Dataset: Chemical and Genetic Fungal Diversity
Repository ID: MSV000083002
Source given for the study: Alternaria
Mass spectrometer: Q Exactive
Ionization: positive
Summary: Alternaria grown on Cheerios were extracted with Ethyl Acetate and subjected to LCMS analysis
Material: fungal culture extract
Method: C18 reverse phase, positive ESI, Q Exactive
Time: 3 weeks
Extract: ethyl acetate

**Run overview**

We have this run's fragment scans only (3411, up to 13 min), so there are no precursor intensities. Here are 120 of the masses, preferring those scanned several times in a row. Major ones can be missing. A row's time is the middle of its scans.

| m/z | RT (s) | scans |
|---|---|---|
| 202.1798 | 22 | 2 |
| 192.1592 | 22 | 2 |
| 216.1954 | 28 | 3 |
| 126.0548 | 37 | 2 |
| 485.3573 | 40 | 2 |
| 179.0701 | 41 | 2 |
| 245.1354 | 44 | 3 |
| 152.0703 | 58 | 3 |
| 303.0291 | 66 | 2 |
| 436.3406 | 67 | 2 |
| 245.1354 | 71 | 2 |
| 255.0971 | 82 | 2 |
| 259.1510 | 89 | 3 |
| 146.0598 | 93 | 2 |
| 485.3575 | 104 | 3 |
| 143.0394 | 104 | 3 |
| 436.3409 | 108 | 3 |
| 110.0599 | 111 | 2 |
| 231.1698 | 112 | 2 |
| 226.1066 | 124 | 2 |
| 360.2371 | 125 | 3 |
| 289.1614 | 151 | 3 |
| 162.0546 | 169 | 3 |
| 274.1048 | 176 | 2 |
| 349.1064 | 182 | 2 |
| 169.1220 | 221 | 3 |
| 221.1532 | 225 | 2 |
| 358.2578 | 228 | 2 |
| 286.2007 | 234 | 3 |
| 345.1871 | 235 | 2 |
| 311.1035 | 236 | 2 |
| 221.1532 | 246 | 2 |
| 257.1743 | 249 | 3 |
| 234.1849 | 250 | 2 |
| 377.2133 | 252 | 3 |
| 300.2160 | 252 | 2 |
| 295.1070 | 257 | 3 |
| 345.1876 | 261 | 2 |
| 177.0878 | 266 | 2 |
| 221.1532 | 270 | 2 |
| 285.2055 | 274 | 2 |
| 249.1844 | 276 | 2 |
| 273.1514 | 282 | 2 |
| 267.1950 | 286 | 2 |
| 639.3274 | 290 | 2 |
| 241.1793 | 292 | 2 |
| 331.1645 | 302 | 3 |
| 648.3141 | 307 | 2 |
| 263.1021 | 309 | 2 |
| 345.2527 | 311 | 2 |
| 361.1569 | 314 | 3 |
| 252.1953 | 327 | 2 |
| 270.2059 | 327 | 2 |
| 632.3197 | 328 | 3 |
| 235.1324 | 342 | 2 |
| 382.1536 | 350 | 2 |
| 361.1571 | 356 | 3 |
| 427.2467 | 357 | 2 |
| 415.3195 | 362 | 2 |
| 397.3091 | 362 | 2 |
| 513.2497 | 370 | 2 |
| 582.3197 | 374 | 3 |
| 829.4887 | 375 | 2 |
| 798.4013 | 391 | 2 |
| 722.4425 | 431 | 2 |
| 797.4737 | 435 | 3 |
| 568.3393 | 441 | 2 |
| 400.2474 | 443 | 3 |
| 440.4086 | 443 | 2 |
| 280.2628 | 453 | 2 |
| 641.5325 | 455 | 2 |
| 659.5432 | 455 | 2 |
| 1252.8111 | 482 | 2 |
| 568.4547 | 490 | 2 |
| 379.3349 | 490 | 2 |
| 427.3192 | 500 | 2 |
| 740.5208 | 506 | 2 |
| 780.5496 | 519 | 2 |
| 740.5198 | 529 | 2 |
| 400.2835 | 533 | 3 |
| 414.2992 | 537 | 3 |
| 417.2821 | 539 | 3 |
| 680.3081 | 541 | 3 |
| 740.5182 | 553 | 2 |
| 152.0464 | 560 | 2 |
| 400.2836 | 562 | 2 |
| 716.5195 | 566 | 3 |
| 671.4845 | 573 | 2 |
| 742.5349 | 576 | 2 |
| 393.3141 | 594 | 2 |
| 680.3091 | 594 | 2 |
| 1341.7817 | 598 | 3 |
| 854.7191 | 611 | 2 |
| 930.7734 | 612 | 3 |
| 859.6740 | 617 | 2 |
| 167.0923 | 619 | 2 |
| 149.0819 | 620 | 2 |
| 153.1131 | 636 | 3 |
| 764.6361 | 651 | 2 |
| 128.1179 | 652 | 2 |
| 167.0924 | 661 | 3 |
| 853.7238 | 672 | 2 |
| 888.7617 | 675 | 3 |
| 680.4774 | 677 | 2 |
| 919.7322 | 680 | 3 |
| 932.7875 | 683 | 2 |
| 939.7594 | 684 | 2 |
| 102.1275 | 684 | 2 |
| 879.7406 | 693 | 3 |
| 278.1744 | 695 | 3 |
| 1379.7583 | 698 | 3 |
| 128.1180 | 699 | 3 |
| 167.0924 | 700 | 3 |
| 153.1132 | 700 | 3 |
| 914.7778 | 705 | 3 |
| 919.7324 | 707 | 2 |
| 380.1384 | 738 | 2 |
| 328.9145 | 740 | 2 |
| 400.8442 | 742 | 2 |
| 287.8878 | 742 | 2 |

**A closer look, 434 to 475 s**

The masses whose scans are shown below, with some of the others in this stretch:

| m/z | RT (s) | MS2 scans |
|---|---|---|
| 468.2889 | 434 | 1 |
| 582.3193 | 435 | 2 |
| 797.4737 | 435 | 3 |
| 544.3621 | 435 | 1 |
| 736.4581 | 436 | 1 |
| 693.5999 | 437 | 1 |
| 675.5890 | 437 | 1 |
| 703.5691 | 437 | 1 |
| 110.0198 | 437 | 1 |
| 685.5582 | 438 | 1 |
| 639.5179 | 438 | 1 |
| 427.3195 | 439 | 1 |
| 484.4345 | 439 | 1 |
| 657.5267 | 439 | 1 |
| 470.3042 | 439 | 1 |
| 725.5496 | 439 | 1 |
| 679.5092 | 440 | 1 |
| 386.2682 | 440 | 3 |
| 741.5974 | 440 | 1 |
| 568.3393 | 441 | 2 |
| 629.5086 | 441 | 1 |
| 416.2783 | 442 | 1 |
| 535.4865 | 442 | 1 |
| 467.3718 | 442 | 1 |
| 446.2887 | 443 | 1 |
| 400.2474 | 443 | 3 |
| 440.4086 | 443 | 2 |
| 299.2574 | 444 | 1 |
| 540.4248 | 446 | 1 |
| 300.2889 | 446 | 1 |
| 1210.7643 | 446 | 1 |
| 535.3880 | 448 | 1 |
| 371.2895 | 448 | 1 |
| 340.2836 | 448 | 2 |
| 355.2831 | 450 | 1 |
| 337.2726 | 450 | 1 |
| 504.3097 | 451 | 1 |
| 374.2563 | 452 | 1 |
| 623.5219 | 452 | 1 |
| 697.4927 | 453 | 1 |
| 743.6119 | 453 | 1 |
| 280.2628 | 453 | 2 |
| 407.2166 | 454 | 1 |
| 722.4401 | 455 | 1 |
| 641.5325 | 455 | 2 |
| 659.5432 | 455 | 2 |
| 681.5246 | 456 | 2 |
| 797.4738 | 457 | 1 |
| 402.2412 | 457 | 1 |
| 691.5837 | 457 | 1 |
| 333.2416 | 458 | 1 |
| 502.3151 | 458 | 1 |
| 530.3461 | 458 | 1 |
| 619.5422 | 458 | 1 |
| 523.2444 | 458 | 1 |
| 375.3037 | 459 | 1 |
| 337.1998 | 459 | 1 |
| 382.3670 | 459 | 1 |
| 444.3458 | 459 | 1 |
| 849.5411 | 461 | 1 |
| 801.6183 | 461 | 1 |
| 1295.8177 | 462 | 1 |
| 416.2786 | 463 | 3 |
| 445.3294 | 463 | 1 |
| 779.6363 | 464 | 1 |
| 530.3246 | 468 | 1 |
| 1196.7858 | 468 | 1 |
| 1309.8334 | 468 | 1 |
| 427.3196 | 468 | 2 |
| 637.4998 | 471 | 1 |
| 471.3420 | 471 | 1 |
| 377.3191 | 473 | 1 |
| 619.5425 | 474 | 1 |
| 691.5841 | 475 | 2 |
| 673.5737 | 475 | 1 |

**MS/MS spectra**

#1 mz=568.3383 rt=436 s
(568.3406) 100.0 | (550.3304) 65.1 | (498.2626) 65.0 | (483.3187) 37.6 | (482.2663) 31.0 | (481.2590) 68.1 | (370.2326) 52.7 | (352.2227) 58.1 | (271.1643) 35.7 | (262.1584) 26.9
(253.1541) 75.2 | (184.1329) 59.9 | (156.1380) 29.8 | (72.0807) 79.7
Low-mass fragments fit 156.1380 C9H18NO+, 72.0807 C4H10N+.

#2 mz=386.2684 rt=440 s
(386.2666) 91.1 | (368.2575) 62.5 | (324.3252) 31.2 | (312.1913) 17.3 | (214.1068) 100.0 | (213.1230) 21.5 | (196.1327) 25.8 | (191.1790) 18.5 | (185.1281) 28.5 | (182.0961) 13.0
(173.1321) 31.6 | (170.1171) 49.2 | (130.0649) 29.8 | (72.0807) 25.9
C24H36NO3+; most likely C24H35NO3 as [M+H]+. No structure assigned.
Peak assignments:
- 72.0807 C4H10N+
- 130.0649 C9H8N+
- 170.1171 C9H16NO2+
- 173.1321 C13H17+
- 182.0961 C13H12N+
- 191.1790 C14H23+
- 196.1327 C11H18NO2+
- 368.2575 C24H34NO2+
- 386.2666 C24H36NO3+ (precursor)

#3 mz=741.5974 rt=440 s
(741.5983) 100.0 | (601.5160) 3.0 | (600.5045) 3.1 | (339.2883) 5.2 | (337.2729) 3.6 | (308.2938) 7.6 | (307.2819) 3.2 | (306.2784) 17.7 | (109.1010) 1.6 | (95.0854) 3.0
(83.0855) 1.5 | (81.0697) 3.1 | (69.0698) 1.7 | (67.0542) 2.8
Low-mass fragments fit 109.1010 C8H13+, 95.0854 C7H11+, 83.0855 C6H11+, 81.0697 C6H9+, 69.0698 C5H9+, 67.0542 C5H7+.

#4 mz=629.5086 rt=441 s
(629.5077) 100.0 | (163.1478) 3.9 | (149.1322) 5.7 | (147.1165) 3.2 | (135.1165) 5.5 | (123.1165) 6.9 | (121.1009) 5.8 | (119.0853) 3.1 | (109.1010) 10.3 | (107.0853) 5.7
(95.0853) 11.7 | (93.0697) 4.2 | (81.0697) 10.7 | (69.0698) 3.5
Low-mass fragments fit 163.1478 C12H19+, 149.1322 C11H17+, 147.1165 C11H15+, 135.1165 C10H15+, 123.1165 C9H15+, 121.1009 C9H13+, 119.0853 C9H11+, 109.1010 C8H13+, 107.0853 C8H11+, 95.0853 C7H11+, 93.0697 C7H9+, 81.0697 C6H9+, 69.0698 C5H9+.

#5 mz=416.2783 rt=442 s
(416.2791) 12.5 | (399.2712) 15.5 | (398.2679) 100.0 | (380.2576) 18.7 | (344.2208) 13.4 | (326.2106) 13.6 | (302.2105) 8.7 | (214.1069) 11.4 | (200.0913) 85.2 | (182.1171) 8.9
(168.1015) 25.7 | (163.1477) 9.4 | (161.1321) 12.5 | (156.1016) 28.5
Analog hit: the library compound | CCC(C)c1c(O)c(C(=O)C2C3C(C)CC(C)CC3C=CC2C2(C)OC2C)c(O)n1C | [M+H]+ | delta -14.0157 | -CH2. So [M+H]+ of C25H37NO4. Most simply one CH2 fewer (demethylated form or lower homolog), position undetermined. Treat the relationship as a lead only.
Peak assignments:
- 156.1016 C8H14NO2+
- 161.1321 C12H17+
- 163.1477 C12H19+
- 168.1015 C9H14NO2+
- 182.1171 C10H16NO2+
- 200.0913 C9H14NO4+
- 214.1069 C10H16NO4+
- 302.2105 C19H28NO2+
- 326.2106 C21H28NO2+
- 344.2208 C21H30NO3+
- 380.2576 C25H34NO2+
- 398.2679 C25H36NO3+
- 416.2791 C25H38NO4+ (precursor)

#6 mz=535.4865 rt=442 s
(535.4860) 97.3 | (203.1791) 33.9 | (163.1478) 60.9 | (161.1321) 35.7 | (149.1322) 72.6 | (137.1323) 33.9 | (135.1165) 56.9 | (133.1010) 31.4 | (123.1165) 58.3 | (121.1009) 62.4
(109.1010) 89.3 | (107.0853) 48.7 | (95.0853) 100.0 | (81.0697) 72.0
Precursor ion composition C38H63O+; no structure assigned.
Peak assignments:
- 81.0697 C6H9+
- 95.0853 C7H11+
- 107.0853 C8H11+
- 109.1010 C8H13+
- 121.1009 C9H13+
- 123.1165 C9H15+
- 133.1010 C10H13+
- 135.1165 C10H15+
- 137.1323 C10H17+
- 149.1322 C11H17+
- 161.1321 C12H17+
- 163.1478 C12H19+
- 203.1791 C15H23+
- 535.4860 C38H63O+ (precursor)

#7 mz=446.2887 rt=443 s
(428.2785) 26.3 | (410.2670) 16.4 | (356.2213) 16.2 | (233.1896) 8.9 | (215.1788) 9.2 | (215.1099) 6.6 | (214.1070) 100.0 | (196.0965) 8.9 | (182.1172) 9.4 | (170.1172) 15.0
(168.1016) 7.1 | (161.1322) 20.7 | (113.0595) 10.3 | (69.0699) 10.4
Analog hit: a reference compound | CCC(C)c1c(O)c(C(=O)C2C3C(C)CC(C)CC3C=CC2C2(C)OC2C)c(O)n1C | [M+H]+ | delta +15.9949 | +O. So [M+H]+ of C26H39NO5. Most simply an extra oxygen (hydroxylated or oxidized form), position undetermined. Treat the relationship as a lead only.
Peak assignments:
- 69.0699 C5H9+
- 113.0595 C6H9O2+
- 161.1322 C12H17+
- 168.1016 C9H14NO2+
- 170.1172 C9H16NO2+
- 182.1172 C10H16NO2+
- 196.0965 C10H14NO3+
- 214.1070 C10H16NO4+
- 215.1788 C16H23+
- 233.1896 C16H25O+
- 356.2213 C22H30NO3+
- 410.2670 C26H36NO3+
- 428.2785 C26H38NO4+

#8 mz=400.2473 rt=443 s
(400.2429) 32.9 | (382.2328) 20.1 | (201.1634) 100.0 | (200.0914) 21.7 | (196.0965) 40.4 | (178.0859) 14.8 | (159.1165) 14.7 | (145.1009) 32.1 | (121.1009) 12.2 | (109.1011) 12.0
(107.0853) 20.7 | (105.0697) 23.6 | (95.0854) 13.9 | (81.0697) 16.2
C24H33NO4, [M+H]+: Altersetin or an isomer (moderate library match). CC=CC=CC1C=CC2CC(C)CCC2C1(C)C(O)=C1C(=O)C(C(C)O)N=C1O The isomer CC=CC=CC1C=CC2CC(C)CCC2C1(C)C(=O)c1c(O)[nH]c(C(C)O)c1O fits about as well. Compound class: Organoheterocyclic compounds > Pyrrolines.
Peak assignments:
- 81.0697 C6H9+
- 95.0854 C7H11+
- 105.0697 C8H9+
- 107.0853 C8H11+
- 109.1011 C8H13+
- 121.1009 C9H13+
- 145.1009 C11H13+
- 159.1165 C12H15+
- 178.0859 C10H12NO2+
- 196.0965 C10H14NO3+
- 201.1634 C15H21+
- 400.2429 C24H34NO4+ (precursor)

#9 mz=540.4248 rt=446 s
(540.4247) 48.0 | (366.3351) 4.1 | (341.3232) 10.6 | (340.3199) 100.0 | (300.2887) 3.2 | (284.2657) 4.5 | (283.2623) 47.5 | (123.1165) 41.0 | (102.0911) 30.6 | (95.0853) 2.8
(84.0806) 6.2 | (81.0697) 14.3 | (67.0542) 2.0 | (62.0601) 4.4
The ion is C31H58NO6+. Likely class: Fatty Acyls.
Peak assignments:
- 62.0601 C2H8NO+
- 81.0697 C6H9+
- 84.0806 C5H10N+
- 102.0911 C5H12NO+
- 123.1165 C9H15+
- 283.2623 C18H35O2+
- 340.3199 C21H42NO2+
- 366.3351 C23H44NO2+
- 540.4247 C31H58NO6+ (precursor)

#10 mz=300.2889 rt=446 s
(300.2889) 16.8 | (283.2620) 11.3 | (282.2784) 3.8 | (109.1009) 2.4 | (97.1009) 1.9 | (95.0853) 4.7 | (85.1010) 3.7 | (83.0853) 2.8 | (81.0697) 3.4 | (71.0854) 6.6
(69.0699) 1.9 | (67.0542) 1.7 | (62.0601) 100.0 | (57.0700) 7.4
Palmitoylethanolamide, C18H37NO2, [M+H]+, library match (level 2). SMILES CCCCCCCCCCCCCCCC(=O)NCCO Lipid shorthand: NAE 16:0. Chain, branch and double-bond positions are not determined. Class: Organic acids and derivatives / Carboximidic acids and derivatives.
Peak assignments:
- 57.0700 C4H9+
- 62.0601 C2H8NO+
- 67.0542 C5H7+
- 69.0699 C5H9+
- 71.0854 C5H11+
- 81.0697 C6H9+
- 83.0853 C6H11+
- 85.1010 C6H13+
- 95.0853 C7H11+
- 97.1009 C7H13+
- 109.1009 C8H13+
- 282.2784 C18H36NO+
- 283.2620 C18H35O2+
- 300.2889 C18H38NO2+ (precursor)

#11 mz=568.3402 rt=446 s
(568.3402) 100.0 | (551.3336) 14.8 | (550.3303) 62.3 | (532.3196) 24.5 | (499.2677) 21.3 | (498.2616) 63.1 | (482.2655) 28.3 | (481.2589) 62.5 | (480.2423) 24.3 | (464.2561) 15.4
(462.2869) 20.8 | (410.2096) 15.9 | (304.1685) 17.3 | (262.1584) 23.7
Neutral losses: H2O to 550.3303, 2 H2O to 532.3196.

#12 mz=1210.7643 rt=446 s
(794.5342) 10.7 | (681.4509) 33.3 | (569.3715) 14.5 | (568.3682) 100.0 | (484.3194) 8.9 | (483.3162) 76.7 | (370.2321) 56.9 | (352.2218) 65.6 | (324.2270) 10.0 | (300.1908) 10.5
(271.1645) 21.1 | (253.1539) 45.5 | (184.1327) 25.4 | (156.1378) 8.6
Low-mass fragments fit 156.1378 C9H18NO+.

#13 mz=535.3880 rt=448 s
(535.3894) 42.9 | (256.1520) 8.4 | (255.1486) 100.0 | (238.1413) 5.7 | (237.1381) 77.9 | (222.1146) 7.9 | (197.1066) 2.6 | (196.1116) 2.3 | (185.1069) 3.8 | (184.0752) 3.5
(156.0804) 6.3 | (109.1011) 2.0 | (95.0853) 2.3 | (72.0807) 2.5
Low-mass fragments fit 156.0804 C11H10N+. Formula candidates: C34H51N2O3+ 0.36.

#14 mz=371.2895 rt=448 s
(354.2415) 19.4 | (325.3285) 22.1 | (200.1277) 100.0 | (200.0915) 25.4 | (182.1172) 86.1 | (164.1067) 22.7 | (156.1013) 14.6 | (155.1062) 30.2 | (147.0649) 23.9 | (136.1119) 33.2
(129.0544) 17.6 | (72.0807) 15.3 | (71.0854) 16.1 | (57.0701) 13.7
The ion is C20H39N2O4+. Likely class: Fatty Acyls.
Peak assignments:
- 57.0701 C4H9+
- 71.0854 C5H11+
- 72.0807 C4H10N+
- 129.0544 C6H9O3+
- 136.1119 C9H14N+
- 147.0649 C6H11O4+
- 155.1062 C9H15O2+
- 156.1013 C8H14NO2+
- 164.1067 C10H14NO+
- 182.1172 C10H16NO2+
- 200.0915 C9H14NO4+
- 200.1277 C10H18NO3+

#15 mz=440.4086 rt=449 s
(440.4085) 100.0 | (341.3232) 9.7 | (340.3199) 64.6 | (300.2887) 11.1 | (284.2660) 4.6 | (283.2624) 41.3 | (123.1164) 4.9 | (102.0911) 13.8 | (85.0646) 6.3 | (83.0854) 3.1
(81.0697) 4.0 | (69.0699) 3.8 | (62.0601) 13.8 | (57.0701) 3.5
C27H54NO3+; most likely C27H53NO3 as [M+H]+. No structure assigned. Likely class: Fatty Acyls.
Ranked candidates for C27H53NO3 [M+H]+:
- 0.20 CCCCCCCCCCCCCCCC(=O)OCCN1C(C)(C)CC(O)CC1(C)C (in silico)
- 0.80 other
Peak assignments:
- 57.0701 C4H9+
- 62.0601 C2H8NO+
- 69.0699 C5H9+
- 81.0697 C6H9+
- 83.0854 C6H11+
- 85.0646 C5H9O+
- 102.0911 C5H12NO+
- 123.1164 C9H15+
- 283.2624 C18H35O2+
- 300.2887 C18H38NO2+
- 340.3199 C21H42NO2+
- 440.4085 C27H54NO3+ (precursor)

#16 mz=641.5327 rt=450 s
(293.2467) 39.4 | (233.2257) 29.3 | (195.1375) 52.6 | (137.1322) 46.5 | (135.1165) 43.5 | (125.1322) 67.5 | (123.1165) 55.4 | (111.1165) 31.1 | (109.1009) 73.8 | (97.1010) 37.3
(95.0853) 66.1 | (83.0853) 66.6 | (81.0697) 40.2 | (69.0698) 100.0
Formula candidates: C38H73O7+ 0.81. If right, neutral C38H72O7, [M+H]+. Under C38H73O7+: assigned ions: 293.2467 C19H33O2+, 233.2257 C17H29+, 195.1375 C12H19O2+, 137.1322 C10H17+, 135.1165 C10H15+, 125.1322 C9H17+, 123.1165 C9H15+, 111.1165 C8H15+, 109.1009 C8H13+, 97.1010 C7H13+, 95.0853 C7H11+, 83.0853 C6H11+, 81.0697 C6H9+, 69.0698 C5H9+.

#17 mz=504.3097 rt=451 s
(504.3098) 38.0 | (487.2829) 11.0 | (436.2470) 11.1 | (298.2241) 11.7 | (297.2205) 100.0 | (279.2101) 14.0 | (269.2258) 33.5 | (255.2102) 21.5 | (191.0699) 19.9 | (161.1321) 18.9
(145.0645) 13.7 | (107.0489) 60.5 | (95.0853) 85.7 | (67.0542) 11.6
C32H42NO4+; most likely C32H41NO4 as [M+H]+. No structure assigned.
Ranked candidates for C32H41NO4 [M+H]+:
- 0.25 C=CC1(C)C=C(C)C2C3C(Oc4ccc(cc4)CC4(O)CC(C(=O)N4)C(=O)C31)C1C(C)CC(C)CC21C
- 0.04 Phomopsichalasin, CC1=CC2(C)C3C(C)=CC4(C)CC(C)CCC4C3C(=O)C23C(O)=NC(O)(Cc2ccc(O)cc2)C3C1C
- 0.71 other
Peak assignments:
- 67.0542 C5H7+
- 95.0853 C7H11+
- 107.0489 C7H7O+
- 145.0645 C10H9O+
- 161.1321 C12H17+
- 191.0699 C11H11O3+
- 255.2102 C19H27+
- 269.2258 C20H29+
- 279.2101 C21H27+
- 297.2205 C21H29O+
- 436.2470 C27H34NO4+
- 487.2829 C32H39O4+
- 504.3098 C32H42NO4+ (precursor)

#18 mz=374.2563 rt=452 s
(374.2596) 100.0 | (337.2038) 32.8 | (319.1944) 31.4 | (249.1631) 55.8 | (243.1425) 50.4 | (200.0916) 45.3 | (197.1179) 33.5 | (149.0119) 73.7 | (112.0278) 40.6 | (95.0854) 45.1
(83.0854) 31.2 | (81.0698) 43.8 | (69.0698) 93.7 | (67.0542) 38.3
Low-mass fragments fit 95.0854 C7H11+, 83.0854 C6H11+, 81.0698 C6H9+, 69.0698 C5H9+, 67.0542 C5H7+.

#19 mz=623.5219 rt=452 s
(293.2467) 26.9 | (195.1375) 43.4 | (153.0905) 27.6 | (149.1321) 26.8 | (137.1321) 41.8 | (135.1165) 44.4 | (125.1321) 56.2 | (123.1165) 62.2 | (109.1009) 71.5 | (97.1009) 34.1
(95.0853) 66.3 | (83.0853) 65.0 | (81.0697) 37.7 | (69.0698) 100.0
Precursor ion composition C38H71O6+; no structure assigned.
Peak assignments:
- 69.0698 C5H9+
- 81.0697 C6H9+
- 83.0853 C6H11+
- 95.0853 C7H11+
- 97.1009 C7H13+
- 109.1009 C8H13+
- 123.1165 C9H15+
- 125.1321 C9H17+
- 135.1165 C10H15+
- 137.1321 C10H17+
- 149.1321 C11H17+
- 153.0905 C9H13O2+
- 195.1375 C12H19O2+
- 293.2467 C19H33O2+

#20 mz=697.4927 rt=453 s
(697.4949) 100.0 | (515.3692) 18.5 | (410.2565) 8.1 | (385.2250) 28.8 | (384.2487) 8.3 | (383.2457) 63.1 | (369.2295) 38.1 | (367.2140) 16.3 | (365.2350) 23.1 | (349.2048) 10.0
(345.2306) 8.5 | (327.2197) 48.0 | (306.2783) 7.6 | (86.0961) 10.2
Low-mass fragments fit 86.0961 C5H12N+. Commonly read as 86.0961 (leucine or isoleucine immonium), though other structures fit.

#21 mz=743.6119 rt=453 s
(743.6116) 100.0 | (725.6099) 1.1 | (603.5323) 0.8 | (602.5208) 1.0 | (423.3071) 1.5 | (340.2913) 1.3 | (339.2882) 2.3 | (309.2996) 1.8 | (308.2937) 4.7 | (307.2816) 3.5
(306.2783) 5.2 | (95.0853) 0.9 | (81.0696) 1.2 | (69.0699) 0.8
Low-mass fragments fit 95.0853 C7H11+, 81.0696 C6H9+, 69.0699 C5H9+.

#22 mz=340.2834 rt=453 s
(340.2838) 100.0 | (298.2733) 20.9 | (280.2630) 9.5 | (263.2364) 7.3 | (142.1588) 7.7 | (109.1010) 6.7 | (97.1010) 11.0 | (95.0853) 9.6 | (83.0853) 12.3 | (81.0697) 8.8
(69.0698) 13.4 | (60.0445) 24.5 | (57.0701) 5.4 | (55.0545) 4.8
C20H38NO3+; most likely C20H37NO3 as [M+H]+. No structure assigned. Likely class: Fatty Acyls.
Peak assignments:
- 55.0545 C4H7+
- 57.0701 C4H9+
- 60.0445 C2H6NO+
- 69.0698 C5H9+
- 81.0697 C6H9+
- 83.0853 C6H11+
- 95.0853 C7H11+
- 97.1010 C7H13+
- 109.1010 C8H13+
- 142.1588 C9H20N+
- 263.2364 C18H31O+
- 280.2630 C18H34NO+
- 298.2733 C18H36NO2+
- 340.2838 C20H38NO3+ (precursor)

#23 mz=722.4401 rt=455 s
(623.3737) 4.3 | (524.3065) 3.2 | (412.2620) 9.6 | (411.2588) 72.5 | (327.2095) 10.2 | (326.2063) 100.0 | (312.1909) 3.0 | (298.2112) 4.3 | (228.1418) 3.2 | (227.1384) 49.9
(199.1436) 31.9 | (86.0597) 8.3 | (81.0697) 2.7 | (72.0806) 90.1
Best ion formula, uncertain: C35H60N7O9+.
Peak assignments:
- 72.0806 C4H10N+
- 86.0597 C4H8NO+
- 199.1436 C10H19N2O2+
- 227.1384 C11H19N2O3+
- 298.2112 C15H28N3O3+
- 326.2063 C16H28N3O4+
- 623.3737 C30H51N6O8+

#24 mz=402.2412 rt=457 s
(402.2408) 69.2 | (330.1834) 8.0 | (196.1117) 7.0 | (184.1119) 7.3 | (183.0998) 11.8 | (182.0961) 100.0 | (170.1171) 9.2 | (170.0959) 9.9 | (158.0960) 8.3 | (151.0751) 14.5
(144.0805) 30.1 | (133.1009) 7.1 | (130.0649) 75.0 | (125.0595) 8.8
C27H32NO2+; most likely C27H31NO2 as [M+H]+. No structure assigned.
Ranked candidates for C27H31NO2 [M+H]+:
- 0.10 C=C(C)C1OC2CCC3(C)C(CCC4Cc5c([nH]c6ccccc56)C43C)C2=CC1=O (in silico)
- 0.90 other
Peak assignments:
- 125.0595 C7H9O2+
- 130.0649 C9H8N+
- 133.1009 C10H13+
- 144.0805 C10H10N+
- 151.0751 C9H11O2+
- 158.0960 C11H12N+
- 170.0959 C12H12N+
- 170.1171 C9H16NO2+
- 182.0961 C13H12N+
- 184.1119 C13H14N+
- 196.1117 C14H14N+
- 330.1834 C23H24NO+
- 402.2408 C27H32NO2+ (precursor)

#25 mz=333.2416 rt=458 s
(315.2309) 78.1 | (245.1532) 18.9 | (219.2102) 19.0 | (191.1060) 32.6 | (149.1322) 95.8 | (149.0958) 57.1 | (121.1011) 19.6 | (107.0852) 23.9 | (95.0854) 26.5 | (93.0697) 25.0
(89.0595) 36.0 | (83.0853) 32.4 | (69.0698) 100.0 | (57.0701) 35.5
The ion is C21H33O3+. Likely class: Prenol lipids.
Peak assignments:
- 57.0701 C4H9+
- 69.0698 C5H9+
- 83.0853 C6H11+
- 93.0697 C7H9+
- 95.0854 C7H11+
- 107.0852 C8H11+
- 121.1011 C9H13+
- 149.0958 C10H13O+
- 149.1322 C11H17+
- 191.1060 C12H15O2+
- 219.2102 C16H27+
- 245.1532 C16H21O2+
- 315.2309 C21H31O2+

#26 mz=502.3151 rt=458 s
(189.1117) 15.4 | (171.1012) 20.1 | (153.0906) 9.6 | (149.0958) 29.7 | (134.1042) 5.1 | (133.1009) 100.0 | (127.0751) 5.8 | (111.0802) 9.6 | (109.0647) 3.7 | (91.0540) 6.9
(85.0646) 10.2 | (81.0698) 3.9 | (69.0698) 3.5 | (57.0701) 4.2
Level 3: C29H40O6 | [M+NH4]+ | C(O)(CO)C1OC(c2ccc(CCC)cc2)OC2C(CCC)OC(c3ccc(CCC)cc3)OC12 or isomer. Compound class: Benzenoids > Benzene and substituted derivatives.
Peak assignments:
- 85.0646 C5H9O+
- 91.0540 C7H7+
- 109.0647 C7H9O+
- 133.1009 C10H13+
- 149.0958 C10H13O+
- 153.0906 C9H13O2+
- 171.1012 C9H15O3+
- 189.1117 C9H17O4+

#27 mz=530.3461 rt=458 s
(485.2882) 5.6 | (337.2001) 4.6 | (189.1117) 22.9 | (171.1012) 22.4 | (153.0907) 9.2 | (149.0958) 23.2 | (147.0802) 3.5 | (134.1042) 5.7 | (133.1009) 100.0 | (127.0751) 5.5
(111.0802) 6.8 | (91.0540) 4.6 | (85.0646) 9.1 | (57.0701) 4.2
The ion is C31H48NO6+. Likely class: Benzene and substituted derivatives.
Peak assignments:
- 57.0701 C4H9+
- 85.0646 C5H9O+
- 91.0540 C7H7+
- 111.0802 C7H11O+
- 127.0751 C7H11O2+
- 133.1009 C10H13+
- 149.0958 C10H13O+
- 153.0907 C9H13O2+
- 171.1012 C9H15O3+
- 189.1117 C9H17O4+
- 337.2001 C19H29O5+
- 485.2882 C29H41O6+

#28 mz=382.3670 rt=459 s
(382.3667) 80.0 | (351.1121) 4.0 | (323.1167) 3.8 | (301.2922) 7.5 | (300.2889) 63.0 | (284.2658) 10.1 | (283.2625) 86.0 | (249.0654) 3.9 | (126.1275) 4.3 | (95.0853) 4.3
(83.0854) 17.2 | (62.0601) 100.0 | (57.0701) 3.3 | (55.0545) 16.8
Lipid: NAE 22:1 (C24H47NO2, [M+H]+).
Peak assignments:
- 55.0545 C4H7+
- 62.0601 C2H8NO+
- 83.0854 C6H11+
- 95.0853 C7H11+
- 126.1275 C8H16N+
- 283.2625 C18H35O2+
- 300.2889 C18H38NO2+
- 382.3667 C24H48NO2+ (precursor)

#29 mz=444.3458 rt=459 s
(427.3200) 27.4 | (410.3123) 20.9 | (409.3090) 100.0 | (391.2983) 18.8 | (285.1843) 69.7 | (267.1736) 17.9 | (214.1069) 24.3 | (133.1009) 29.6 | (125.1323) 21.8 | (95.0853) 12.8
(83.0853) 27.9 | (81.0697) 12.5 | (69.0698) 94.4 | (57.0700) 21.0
C28H46NO3+; most likely C28H42O3 as [M+NH4]+. No structure assigned.
Ranked candidates for C28H42O3 [M+NH4]+:
- 0.10 (14alpha,22e)-14-hydroxyergosta-7,22-diene-3,6-dione, CC(C)C(C)C=CC(C)C1CCC2(O)C3=CC(=O)C4CC(=O)CCC4(C)C3CCC12C
- 0.90 other
Peak assignments:
- 57.0700 C4H9+
- 69.0698 C5H9+
- 81.0697 C6H9+
- 83.0853 C6H11+
- 95.0853 C7H11+
- 125.1323 C9H17+
- 133.1009 C10H13+
- 285.1843 C19H25O2+
- 391.2983 C28H39O+
- 409.3090 C28H41O2+
- 427.3200 C28H43O3+

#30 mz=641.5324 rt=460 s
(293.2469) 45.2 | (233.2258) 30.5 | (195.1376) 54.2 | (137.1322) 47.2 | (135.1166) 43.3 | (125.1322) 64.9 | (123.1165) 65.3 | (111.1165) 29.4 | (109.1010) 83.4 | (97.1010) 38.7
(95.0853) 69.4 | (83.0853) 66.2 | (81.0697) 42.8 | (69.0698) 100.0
Formula candidates: C38H73O7+ 0.58. If right, neutral C38H72O7, [M+H]+. Under C38H73O7+: fragments: 293.2469 C19H33O2+, 233.2258 C17H29+, 195.1376 C12H19O2+, 137.1322 C10H17+, 135.1166 C10H15+, 125.1322 C9H17+, 123.1165 C9H15+, 111.1165 C8H15+, 109.1010 C8H13+, 97.1010 C7H13+, 95.0853 C7H11+, 83.0853 C6H11+, 81.0697 C6H9+, 69.0698 C5H9+.

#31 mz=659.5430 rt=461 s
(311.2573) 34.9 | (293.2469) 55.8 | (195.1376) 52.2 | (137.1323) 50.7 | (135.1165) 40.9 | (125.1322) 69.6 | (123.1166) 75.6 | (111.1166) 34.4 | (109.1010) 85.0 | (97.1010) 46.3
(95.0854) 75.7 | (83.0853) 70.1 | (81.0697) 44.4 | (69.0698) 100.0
Formula candidates: C38H75O8+ 0.66. If right, neutral C38H74O8, [M+H]+. Under C38H75O8+: assigned product ions: 311.2573 C19H35O3+, 293.2469 C19H33O2+, 195.1376 C12H19O2+, 137.1323 C10H17+, 135.1165 C10H15+, 125.1322 C9H17+, 123.1166 C9H15+, 111.1166 C8H15+, 109.1010 C8H13+, 97.1010 C7H13+, 95.0854 C7H11+, 83.0853 C6H11+, 81.0697 C6H9+, 69.0698 C5H9+.

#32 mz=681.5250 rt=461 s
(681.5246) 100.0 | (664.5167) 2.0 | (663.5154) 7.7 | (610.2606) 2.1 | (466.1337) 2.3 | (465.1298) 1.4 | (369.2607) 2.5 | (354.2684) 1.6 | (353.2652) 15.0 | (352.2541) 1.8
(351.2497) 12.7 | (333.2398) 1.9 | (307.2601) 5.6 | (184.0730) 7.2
Neutral losses: H2O to 663.5154.

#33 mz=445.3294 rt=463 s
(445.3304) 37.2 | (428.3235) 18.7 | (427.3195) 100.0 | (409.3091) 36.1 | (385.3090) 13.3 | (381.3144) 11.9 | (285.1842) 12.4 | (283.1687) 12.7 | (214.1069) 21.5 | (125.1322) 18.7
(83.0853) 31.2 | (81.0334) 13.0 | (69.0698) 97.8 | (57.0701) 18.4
The ion is C28H45O4+.
Peak assignments:
- 57.0701 C4H9+
- 69.0698 C5H9+
- 81.0334 C5H5O+
- 83.0853 C6H11+
- 125.1322 C9H17+
- 285.1842 C19H25O2+
- 381.3144 C27H41O+
- 385.3090 C26H41O2+
- 409.3091 C28H41O2+
- 427.3195 C28H43O3+
- 445.3304 C28H45O4+ (precursor)

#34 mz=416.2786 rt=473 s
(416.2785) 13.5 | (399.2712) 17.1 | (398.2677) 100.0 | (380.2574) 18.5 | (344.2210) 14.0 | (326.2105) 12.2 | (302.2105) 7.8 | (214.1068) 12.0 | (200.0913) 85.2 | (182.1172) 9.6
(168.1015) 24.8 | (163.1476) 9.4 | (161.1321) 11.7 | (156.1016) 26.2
Level 3: related to the [M+H]+ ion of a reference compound, CCC(C)c1c(O)c(C(=O)C2C3C(C)CC(C)CC3C=CC2C2(C)OC2C)c(O)n1C, with -CH2 (-14.0157 Da). Formula C25H37NO4, [M+H]+. Reads as one CH2 fewer (demethylated form or lower homolog). The formula is firmer than the structure.
Peak assignments:
- 156.1016 C8H14NO2+
- 161.1321 C12H17+
- 163.1476 C12H19+
- 168.1015 C9H14NO2+
- 182.1172 C10H16NO2+
- 200.0913 C9H14NO4+
- 214.1068 C10H16NO4+
- 302.2105 C19H28NO2+
- 326.2105 C21H28NO2+
- 344.2210 C21H30NO3+
- 380.2574 C25H34NO2+
- 398.2677 C25H36NO3+
- 416.2785 C25H38NO4+ (precursor)

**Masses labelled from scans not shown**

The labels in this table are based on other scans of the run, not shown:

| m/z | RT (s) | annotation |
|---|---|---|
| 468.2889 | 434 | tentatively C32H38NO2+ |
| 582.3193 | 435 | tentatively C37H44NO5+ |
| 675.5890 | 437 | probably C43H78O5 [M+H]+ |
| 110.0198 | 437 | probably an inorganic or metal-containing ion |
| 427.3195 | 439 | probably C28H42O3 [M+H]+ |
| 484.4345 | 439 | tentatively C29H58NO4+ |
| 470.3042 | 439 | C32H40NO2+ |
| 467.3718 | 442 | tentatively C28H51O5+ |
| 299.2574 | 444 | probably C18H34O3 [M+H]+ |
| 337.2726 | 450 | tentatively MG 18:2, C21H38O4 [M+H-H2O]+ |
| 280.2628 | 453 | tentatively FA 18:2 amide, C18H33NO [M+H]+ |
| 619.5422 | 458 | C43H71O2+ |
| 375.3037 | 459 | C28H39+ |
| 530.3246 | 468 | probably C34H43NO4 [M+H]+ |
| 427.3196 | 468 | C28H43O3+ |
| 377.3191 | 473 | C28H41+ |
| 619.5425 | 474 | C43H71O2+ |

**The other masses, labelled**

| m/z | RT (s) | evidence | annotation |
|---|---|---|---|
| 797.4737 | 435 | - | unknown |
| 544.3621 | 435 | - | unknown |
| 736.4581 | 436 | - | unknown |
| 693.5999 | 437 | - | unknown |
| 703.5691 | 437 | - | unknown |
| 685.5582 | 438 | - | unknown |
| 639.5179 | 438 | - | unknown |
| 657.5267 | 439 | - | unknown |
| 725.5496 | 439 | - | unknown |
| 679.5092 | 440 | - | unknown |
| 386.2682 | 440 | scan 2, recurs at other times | probably C24H35NO3 [M+H]+ (perhaps background, or a peak's tail) |
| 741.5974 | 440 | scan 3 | unknown |
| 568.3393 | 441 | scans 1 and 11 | unknown |
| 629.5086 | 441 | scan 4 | unknown |
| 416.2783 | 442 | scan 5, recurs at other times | probably C25H37NO4 [M+H]+ (perhaps background, or a peak's tail) |
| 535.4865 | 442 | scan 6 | C38H63O+ |
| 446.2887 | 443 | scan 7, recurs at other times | probably C26H39NO5 [M+H]+ (perhaps background, or a peak's tail) |
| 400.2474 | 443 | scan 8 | tentatively Altersetin or an isomer, C24H33NO4 [M+H]+ |
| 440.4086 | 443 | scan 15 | probably C27H53NO3 [M+H]+ |
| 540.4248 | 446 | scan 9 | C31H58NO6+ |
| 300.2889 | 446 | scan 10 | putatively Palmitoylethanolamide or an isomer, C18H37NO2 [M+H]+ |
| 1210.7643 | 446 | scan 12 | unknown |
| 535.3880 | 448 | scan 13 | unknown |
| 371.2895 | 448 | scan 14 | C20H39N2O4+ |
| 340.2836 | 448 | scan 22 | probably C20H37NO3 [M+H]+ |
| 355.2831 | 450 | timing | probably [M+H]+ of the molecule that gives 337.2726 (tentatively MG 18:2) |
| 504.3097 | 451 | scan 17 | probably C32H41NO4 [M+H]+ |
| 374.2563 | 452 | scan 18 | unknown |
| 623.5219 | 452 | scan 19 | C38H71O6+ |
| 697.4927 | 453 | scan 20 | unknown |
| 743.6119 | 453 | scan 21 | unknown |
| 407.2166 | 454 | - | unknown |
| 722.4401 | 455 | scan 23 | tentatively C35H60N7O9+ |
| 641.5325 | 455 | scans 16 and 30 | unknown |
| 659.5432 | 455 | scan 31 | unknown |
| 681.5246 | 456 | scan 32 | unknown |
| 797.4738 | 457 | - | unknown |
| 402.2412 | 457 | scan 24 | probably C27H31NO2 [M+H]+ |
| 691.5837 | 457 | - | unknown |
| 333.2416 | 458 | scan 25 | C21H33O3+ |
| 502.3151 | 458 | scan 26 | tentatively CCCc1ccc(C2OC(C(O)CO)C3OC(c4ccc(CCC)cc4)OC(CCC)C3O2)cc1 or an isomer, C29H40O6 [M+NH4]+ |
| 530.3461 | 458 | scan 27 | C31H48NO6+ |
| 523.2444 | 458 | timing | probably [M+K]+ of the molecule that gives 502.3151 (C29H40O6) |
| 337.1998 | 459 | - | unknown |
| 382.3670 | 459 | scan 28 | NAE 22:1, C24H47NO2 [M+H]+ |
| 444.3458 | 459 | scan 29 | probably C28H42O3 [M+NH4]+ |
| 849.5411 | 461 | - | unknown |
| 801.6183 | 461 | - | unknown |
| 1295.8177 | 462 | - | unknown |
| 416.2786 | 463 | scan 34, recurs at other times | probably C25H37NO4 [M+H]+ (perhaps background, or a peak's tail) |
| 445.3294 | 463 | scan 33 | C28H45O4+ |
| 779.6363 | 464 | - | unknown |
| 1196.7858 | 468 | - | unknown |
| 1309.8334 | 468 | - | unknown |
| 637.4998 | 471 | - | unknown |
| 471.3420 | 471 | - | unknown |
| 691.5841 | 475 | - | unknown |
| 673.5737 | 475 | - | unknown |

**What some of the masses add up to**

- At 450 s, 2 masses probably come from one molecule, tentatively MG 18:2 (C21H38O4): 337.2726 [M+H-H2O]+ and 355.2831 [M+H]+.
- At 458 s, 2 masses probably come from one molecule, tentatively CCCc1ccc(C2OC(C(O)CO)C3OC(c4ccc(CCC)cc4)OC(CCC)C3O2)cc1 or an isomer (C29H40O6): 502.3151 [M+NH4]+ and 523.2444 [M+K]+.